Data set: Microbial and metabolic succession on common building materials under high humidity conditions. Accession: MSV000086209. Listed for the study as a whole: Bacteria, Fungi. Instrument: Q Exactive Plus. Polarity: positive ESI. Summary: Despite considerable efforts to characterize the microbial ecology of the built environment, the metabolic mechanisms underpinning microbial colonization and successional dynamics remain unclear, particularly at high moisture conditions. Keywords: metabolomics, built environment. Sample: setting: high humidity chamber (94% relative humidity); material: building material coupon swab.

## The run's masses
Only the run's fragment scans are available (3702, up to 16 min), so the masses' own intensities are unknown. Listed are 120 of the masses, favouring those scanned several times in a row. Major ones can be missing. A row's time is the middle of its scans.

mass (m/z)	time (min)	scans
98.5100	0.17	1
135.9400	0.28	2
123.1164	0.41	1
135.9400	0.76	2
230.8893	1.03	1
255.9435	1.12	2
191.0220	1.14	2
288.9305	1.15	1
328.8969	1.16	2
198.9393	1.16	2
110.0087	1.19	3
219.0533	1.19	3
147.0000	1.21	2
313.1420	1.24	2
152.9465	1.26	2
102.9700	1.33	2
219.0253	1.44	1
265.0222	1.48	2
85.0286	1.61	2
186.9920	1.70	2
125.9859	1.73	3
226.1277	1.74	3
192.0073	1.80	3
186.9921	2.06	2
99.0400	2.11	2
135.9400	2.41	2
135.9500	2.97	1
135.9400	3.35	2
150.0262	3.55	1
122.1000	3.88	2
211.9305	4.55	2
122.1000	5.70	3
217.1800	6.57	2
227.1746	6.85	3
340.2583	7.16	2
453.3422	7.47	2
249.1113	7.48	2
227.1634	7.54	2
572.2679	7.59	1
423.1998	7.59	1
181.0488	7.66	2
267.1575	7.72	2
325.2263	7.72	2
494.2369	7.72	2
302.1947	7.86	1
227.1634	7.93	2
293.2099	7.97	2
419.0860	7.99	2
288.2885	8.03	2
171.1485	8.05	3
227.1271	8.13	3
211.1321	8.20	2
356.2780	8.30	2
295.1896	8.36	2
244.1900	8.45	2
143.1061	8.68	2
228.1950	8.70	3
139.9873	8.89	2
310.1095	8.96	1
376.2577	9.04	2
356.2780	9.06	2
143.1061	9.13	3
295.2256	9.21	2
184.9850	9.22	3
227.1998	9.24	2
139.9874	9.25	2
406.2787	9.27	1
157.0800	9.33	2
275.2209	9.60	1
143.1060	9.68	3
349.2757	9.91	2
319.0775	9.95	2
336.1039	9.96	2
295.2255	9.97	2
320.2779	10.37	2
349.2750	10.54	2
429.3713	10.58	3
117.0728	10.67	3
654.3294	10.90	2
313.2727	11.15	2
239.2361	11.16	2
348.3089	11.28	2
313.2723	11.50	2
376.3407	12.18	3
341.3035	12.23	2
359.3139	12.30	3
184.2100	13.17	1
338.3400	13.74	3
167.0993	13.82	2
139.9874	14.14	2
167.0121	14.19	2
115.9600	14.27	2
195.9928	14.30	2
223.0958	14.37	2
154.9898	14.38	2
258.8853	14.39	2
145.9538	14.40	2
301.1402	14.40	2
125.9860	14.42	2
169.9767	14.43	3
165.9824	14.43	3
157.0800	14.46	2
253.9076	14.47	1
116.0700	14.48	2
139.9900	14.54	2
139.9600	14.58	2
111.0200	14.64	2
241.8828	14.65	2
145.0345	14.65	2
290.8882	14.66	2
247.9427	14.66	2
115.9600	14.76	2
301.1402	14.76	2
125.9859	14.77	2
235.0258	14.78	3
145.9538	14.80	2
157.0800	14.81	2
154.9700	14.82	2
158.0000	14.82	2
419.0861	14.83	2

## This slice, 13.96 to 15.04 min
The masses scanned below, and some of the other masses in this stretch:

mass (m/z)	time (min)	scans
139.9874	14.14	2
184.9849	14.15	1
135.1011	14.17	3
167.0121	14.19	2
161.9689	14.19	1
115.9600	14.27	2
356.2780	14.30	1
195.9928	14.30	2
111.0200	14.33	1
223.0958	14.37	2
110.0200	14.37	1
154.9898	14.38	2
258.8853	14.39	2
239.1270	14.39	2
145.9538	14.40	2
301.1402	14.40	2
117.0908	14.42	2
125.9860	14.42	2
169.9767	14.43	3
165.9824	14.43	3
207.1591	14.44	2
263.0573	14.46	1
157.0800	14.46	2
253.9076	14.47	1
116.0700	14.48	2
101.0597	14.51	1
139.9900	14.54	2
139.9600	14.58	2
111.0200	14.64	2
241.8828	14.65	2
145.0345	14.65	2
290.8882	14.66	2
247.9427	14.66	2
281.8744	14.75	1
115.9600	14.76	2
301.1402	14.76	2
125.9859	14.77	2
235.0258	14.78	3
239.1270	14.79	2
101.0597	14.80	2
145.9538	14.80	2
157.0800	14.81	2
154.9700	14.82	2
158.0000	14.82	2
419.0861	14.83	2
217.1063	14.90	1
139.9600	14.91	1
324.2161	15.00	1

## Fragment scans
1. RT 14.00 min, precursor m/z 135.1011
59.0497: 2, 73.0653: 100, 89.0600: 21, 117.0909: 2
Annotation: Ion formula C6H15O3+; adduct and structure open. Estimated probability 1.00. Likely class: Organooxygen compounds.
Assigned peaks:
  m/z 89.0600 C4H9O2+
  m/z 73.0653 C4H9O+

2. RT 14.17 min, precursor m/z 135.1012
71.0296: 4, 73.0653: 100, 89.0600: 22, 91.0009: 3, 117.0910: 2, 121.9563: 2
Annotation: Ion formula C6H15O3+; adduct and structure open. Estimated probability 1.00. Likely class: Organooxygen compounds.
Assigned peaks:
  m/z 89.0600 C4H9O2+
  m/z 73.0653 C4H9O+

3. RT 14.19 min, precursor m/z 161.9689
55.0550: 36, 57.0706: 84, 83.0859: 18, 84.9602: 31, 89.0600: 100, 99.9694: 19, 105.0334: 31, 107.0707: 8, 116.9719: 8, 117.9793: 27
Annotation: Mass differences fit CO2 to 117.9793.

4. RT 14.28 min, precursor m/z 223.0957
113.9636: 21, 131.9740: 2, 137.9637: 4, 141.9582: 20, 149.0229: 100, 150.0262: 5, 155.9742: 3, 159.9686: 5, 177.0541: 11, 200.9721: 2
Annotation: [M+H]+ of C12H14O4: Diethyl phthalate, CCOC(=O)c1ccccc1C(=O)OCC. Estimated probability 0.95. Likely class: Benzene and substituted derivatives.
Structure candidates for C12H14O4 [M+H]+, most likely first:
  0.95 Diethyl phthalate, CCOC(=O)c1ccccc1C(=O)OCC
  0.05 not listed
Assigned peaks:
  m/z 177.0541 C10H9O3+
  m/z 149.0229 C8H5O3+

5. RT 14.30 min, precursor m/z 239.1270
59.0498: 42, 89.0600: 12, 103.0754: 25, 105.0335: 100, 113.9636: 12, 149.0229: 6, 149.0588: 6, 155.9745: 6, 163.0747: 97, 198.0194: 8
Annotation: Ion C13H19O4+, likely [M+H]+ of C13H18O4; structure open. Estimated probability 0.97.
Structure candidates for C13H18O4 [M+H]+, most likely first:
  0.14 2-[2-(2-methoxyethoxy)ethoxy]-1-phenylethanone, COCCOCCOCC(=O)c1ccccc1
  0.09 1-(2-hydroxypropoxy)propan-2-yl benzoate, CC(O)COCC(C)OC(=O)c1ccccc1
  0.77 not listed
Assigned peaks:
  m/z 163.0747 C10H11O2+
  m/z 149.0588 C9H9O2+
  m/z 105.0335 C7H5O+
  m/z 103.0754 C5H11O2+
  m/z 89.0600 C4H9O2+
  m/z 59.0498 C3H7O+

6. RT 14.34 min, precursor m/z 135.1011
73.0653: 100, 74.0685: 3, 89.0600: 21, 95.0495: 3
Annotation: Ion formula C6H15O3+; adduct and structure open. Estimated probability 1.00. Likely class: Organooxygen compounds.
Assigned peaks:
  m/z 89.0600 C4H9O2+
  m/z 73.0653 C4H9O+

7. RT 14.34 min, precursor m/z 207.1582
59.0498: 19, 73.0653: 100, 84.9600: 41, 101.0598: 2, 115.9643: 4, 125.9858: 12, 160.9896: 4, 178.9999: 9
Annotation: Ion C10H23O4+, likely [M+H]+ of C10H22O4; structure open. Estimated probability 0.93. Likely class: Organooxygen compounds.
Structure candidates for C10H22O4 [M+H]+, most likely first:
  0.29 COCC(C)OCC(C)OCC(C)O
  0.11 2-[2-(2-methoxypropoxy)propoxy]propan-1-ol, COC(C)COC(C)COC(C)CO
  0.04 2-[1-(1-methoxypropan-2-yloxy)propan-2-yloxy]propan-1-ol, COCC(C)OCC(C)OC(C)CO
  0.04 1-[1-(2-methoxypropoxy)propan-2-yloxy]propan-2-ol, COC(C)COCC(C)OCC(C)O
  0.52 not listed
Assigned peaks:
  m/z 73.0653 C4H9O+
  m/z 59.0498 C3H7O+

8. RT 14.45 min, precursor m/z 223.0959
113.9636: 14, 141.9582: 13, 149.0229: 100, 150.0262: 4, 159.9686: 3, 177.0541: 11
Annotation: [M+H]+ of C12H14O4: Diethyl phthalate, CCOC(=O)c1ccccc1C(=O)OCC. Estimated probability 0.95. Likely class: Benzene and substituted derivatives.
Structure candidates for C12H14O4 [M+H]+, most likely first:
  0.95 Diethyl phthalate, CCOC(=O)c1ccccc1C(=O)OCC
  0.05 not listed
Assigned peaks:
  m/z 177.0541 C10H9O3+
  m/z 149.0229 C8H5O3+

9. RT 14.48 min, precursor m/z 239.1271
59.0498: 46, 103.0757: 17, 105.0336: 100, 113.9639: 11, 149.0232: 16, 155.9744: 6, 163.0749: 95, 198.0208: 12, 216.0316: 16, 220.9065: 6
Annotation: Ion C13H19O4+, likely [M+H]+ of C13H18O4; structure open. Estimated probability 0.96.
Structure candidates for C13H18O4 [M+H]+, most likely first:
  0.14 2-[2-(2-methoxyethoxy)ethoxy]-1-phenylethanone, COCCOCCOCC(=O)c1ccccc1
  0.09 1-(2-hydroxypropoxy)propan-2-yl benzoate, CC(O)COCC(C)OC(=O)c1ccccc1
  0.77 not listed
Assigned peaks:
  m/z 163.0749 C10H11O2+
  m/z 105.0336 C7H5O+
  m/z 103.0757 C5H11O2+
  m/z 59.0498 C3H7O+

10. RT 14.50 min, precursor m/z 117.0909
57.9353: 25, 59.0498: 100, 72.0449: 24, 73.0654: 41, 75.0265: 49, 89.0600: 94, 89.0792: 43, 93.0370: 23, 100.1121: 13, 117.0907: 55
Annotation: Ion formula C6H13O2+; adduct and structure open. Possibly formed in the source. Estimated probability 0.96.
Assigned peaks:
  m/z 117.0907 precursor
  m/z 89.0600 C4H9O2+
  m/z 73.0654 C4H9O+
  m/z 59.0498 C3H7O+

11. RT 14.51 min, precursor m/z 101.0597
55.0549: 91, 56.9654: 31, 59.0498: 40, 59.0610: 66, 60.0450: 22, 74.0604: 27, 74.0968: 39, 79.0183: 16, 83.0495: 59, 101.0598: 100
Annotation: Ion formula C5H9O2+; adduct and structure open. Estimated probability 1.00. Likely class: Lactones. Possibly formed in the source.
Assigned peaks:
  m/z 101.0598 precursor
  m/z 83.0495 C5H7O+
  m/z 59.0498 C3H7O+
  m/z 55.0549 C4H7+

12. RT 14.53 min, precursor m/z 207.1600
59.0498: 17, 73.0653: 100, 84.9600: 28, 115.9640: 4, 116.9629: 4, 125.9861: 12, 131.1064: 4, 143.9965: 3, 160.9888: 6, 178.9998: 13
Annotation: Ion C10H23O4+, likely [M+H]+ of C10H22O4; structure open. Estimated probability 0.93. Likely class: Organooxygen compounds.
Structure candidates for C10H22O4 [M+H]+, most likely first:
  0.29 COCC(C)OCC(C)OCC(C)O
  0.11 2-[2-(2-methoxypropoxy)propoxy]propan-1-ol, COC(C)COC(C)COC(C)CO
  0.04 2-[1-(1-methoxypropan-2-yloxy)propan-2-yloxy]propan-1-ol, COCC(C)OCC(C)OC(C)CO
  0.04 1-[1-(2-methoxypropoxy)propan-2-yloxy]propan-2-ol, COC(C)COCC(C)OCC(C)O
  0.52 not listed
Assigned peaks:
  m/z 73.0653 C4H9O+
  m/z 59.0498 C3H7O+

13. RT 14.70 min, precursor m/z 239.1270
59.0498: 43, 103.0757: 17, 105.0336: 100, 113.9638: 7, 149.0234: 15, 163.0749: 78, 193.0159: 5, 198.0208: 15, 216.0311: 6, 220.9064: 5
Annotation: Ion C13H19O4+, likely [M+H]+ of C13H18O4; structure open. Estimated probability 0.96.
Structure candidates for C13H18O4 [M+H]+, most likely first:
  0.14 2-[2-(2-methoxyethoxy)ethoxy]-1-phenylethanone, COCCOCCOCC(=O)c1ccccc1
  0.09 1-(2-hydroxypropoxy)propan-2-yl benzoate, CC(O)COCC(C)OC(=O)c1ccccc1
  0.77 not listed
Assigned peaks:
  m/z 163.0749 C10H11O2+
  m/z 105.0336 C7H5O+
  m/z 103.0757 C5H11O2+
  m/z 59.0498 C3H7O+

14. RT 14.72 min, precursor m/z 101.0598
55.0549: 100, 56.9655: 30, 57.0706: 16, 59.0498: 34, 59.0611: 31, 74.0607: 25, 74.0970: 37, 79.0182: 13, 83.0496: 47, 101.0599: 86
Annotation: Ion formula C5H9O2+; adduct and structure open. Possibly formed in the source. Estimated probability 1.00.
Assigned peaks:
  m/z 101.0599 precursor
  m/z 83.0496 C5H7O+
  m/z 59.0498 C3H7O+
  m/z 57.0706 C4H9+
  m/z 55.0549 C4H7+

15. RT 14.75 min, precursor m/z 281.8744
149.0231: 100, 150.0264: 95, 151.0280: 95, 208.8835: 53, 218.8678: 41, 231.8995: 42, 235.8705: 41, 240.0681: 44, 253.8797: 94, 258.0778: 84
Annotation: Mass differences fit CO to 253.8797, CH2O2 to 235.8705.

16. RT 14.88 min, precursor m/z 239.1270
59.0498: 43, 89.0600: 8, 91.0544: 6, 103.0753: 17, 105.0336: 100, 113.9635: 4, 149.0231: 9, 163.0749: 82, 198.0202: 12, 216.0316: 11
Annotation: Ion C13H19O4+, likely [M+H]+ of C13H18O4; structure open. Estimated probability 0.97.
Structure candidates for C13H18O4 [M+H]+, most likely first:
  0.14 2-[2-(2-methoxyethoxy)ethoxy]-1-phenylethanone, COCCOCCOCC(=O)c1ccccc1
  0.09 1-(2-hydroxypropoxy)propan-2-yl benzoate, CC(O)COCC(C)OC(=O)c1ccccc1
  0.77 not listed
Assigned peaks:
  m/z 163.0749 C10H11O2+
  m/z 105.0336 C7H5O+
  m/z 103.0753 C5H11O2+
  m/z 91.0544 C7H7+
  m/z 89.0600 C4H9O2+
  m/z 59.0498 C3H7O+

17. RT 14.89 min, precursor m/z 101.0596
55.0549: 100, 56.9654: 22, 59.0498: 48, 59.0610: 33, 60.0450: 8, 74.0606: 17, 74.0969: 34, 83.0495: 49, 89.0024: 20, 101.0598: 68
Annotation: Ion formula C5H9O2+; adduct and structure open. Possibly formed in the source. Estimated probability 1.00.
Assigned peaks:
  m/z 101.0598 precursor
  m/z 83.0495 C5H7O+
  m/z 59.0498 C3H7O+
  m/z 55.0549 C4H7+

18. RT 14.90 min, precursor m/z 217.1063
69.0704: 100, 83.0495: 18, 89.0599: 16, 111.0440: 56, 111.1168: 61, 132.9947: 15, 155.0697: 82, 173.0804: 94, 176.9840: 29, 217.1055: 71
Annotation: Ion C10H17O5+, likely [M+H]+ of C10H16O5; structure open. Estimated probability 0.87.
Assigned peaks:
  m/z 217.1055 precursor
  m/z 173.0804 C8H13O4+
  m/z 155.0697 C8H11O3+
  m/z 111.1168 C8H15+
  m/z 111.0440 C6H7O2+
  m/z 89.0599 C4H9O2+
  m/z 83.0495 C5H7O+
  m/z 69.0704 C5H9+

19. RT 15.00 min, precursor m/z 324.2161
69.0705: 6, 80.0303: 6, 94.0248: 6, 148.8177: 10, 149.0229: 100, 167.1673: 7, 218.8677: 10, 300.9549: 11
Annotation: Ion formula C18H30NO4+; adduct and structure open. Estimated probability 0.97. Likely class: Benzene and substituted derivatives.
Assigned peaks:
  m/z 149.0229 C8H5O3+
  m/z 69.0705 C5H9+

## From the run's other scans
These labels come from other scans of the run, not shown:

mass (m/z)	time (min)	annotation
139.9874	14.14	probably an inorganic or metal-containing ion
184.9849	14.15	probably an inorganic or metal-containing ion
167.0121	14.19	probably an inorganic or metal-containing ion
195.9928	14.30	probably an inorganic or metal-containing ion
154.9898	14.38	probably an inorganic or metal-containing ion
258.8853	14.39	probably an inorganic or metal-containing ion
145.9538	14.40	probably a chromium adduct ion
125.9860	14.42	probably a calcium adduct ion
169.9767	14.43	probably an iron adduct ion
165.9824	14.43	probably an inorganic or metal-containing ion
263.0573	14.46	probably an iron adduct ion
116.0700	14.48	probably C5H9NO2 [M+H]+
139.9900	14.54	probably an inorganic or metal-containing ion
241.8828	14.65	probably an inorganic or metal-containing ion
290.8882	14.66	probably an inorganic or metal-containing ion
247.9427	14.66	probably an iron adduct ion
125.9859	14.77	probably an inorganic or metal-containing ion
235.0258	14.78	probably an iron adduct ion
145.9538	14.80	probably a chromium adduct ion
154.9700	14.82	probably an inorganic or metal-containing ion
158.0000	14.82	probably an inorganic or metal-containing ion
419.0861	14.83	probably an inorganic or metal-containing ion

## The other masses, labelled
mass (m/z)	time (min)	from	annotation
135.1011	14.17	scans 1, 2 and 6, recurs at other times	C6H15O3+ (perhaps background, or a peak's tail)
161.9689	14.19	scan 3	unassigned
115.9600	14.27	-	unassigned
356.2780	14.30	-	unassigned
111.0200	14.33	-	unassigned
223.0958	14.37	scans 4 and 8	Diethyl phthalate, C12H14O4 [M+H]+, usually a lab contaminant
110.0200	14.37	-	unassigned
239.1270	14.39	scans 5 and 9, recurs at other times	probably C13H18O4 [M+H]+ (perhaps background, or a peak's tail)
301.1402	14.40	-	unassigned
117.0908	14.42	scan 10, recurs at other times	C6H13O2+ (perhaps background, or a peak's tail)
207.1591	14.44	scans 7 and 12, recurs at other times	probably C10H22O4 [M+H]+ (perhaps background, or a peak's tail)
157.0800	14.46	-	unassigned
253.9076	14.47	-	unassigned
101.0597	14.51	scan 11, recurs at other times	C5H9O2+ (perhaps background, or a peak's tail)
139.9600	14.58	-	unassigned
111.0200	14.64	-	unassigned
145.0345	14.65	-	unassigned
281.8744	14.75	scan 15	unassigned
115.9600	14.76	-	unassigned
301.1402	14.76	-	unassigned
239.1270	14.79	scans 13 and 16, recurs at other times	probably C13H18O4 [M+H]+ (perhaps background, or a peak's tail)
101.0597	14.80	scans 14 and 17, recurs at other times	C5H9O2+ (perhaps background, or a peak's tail)
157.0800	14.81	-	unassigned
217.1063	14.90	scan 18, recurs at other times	probably C10H16O5 [M+H]+ (perhaps background, or a peak's tail)
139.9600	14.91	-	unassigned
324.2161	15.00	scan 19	C18H30NO4+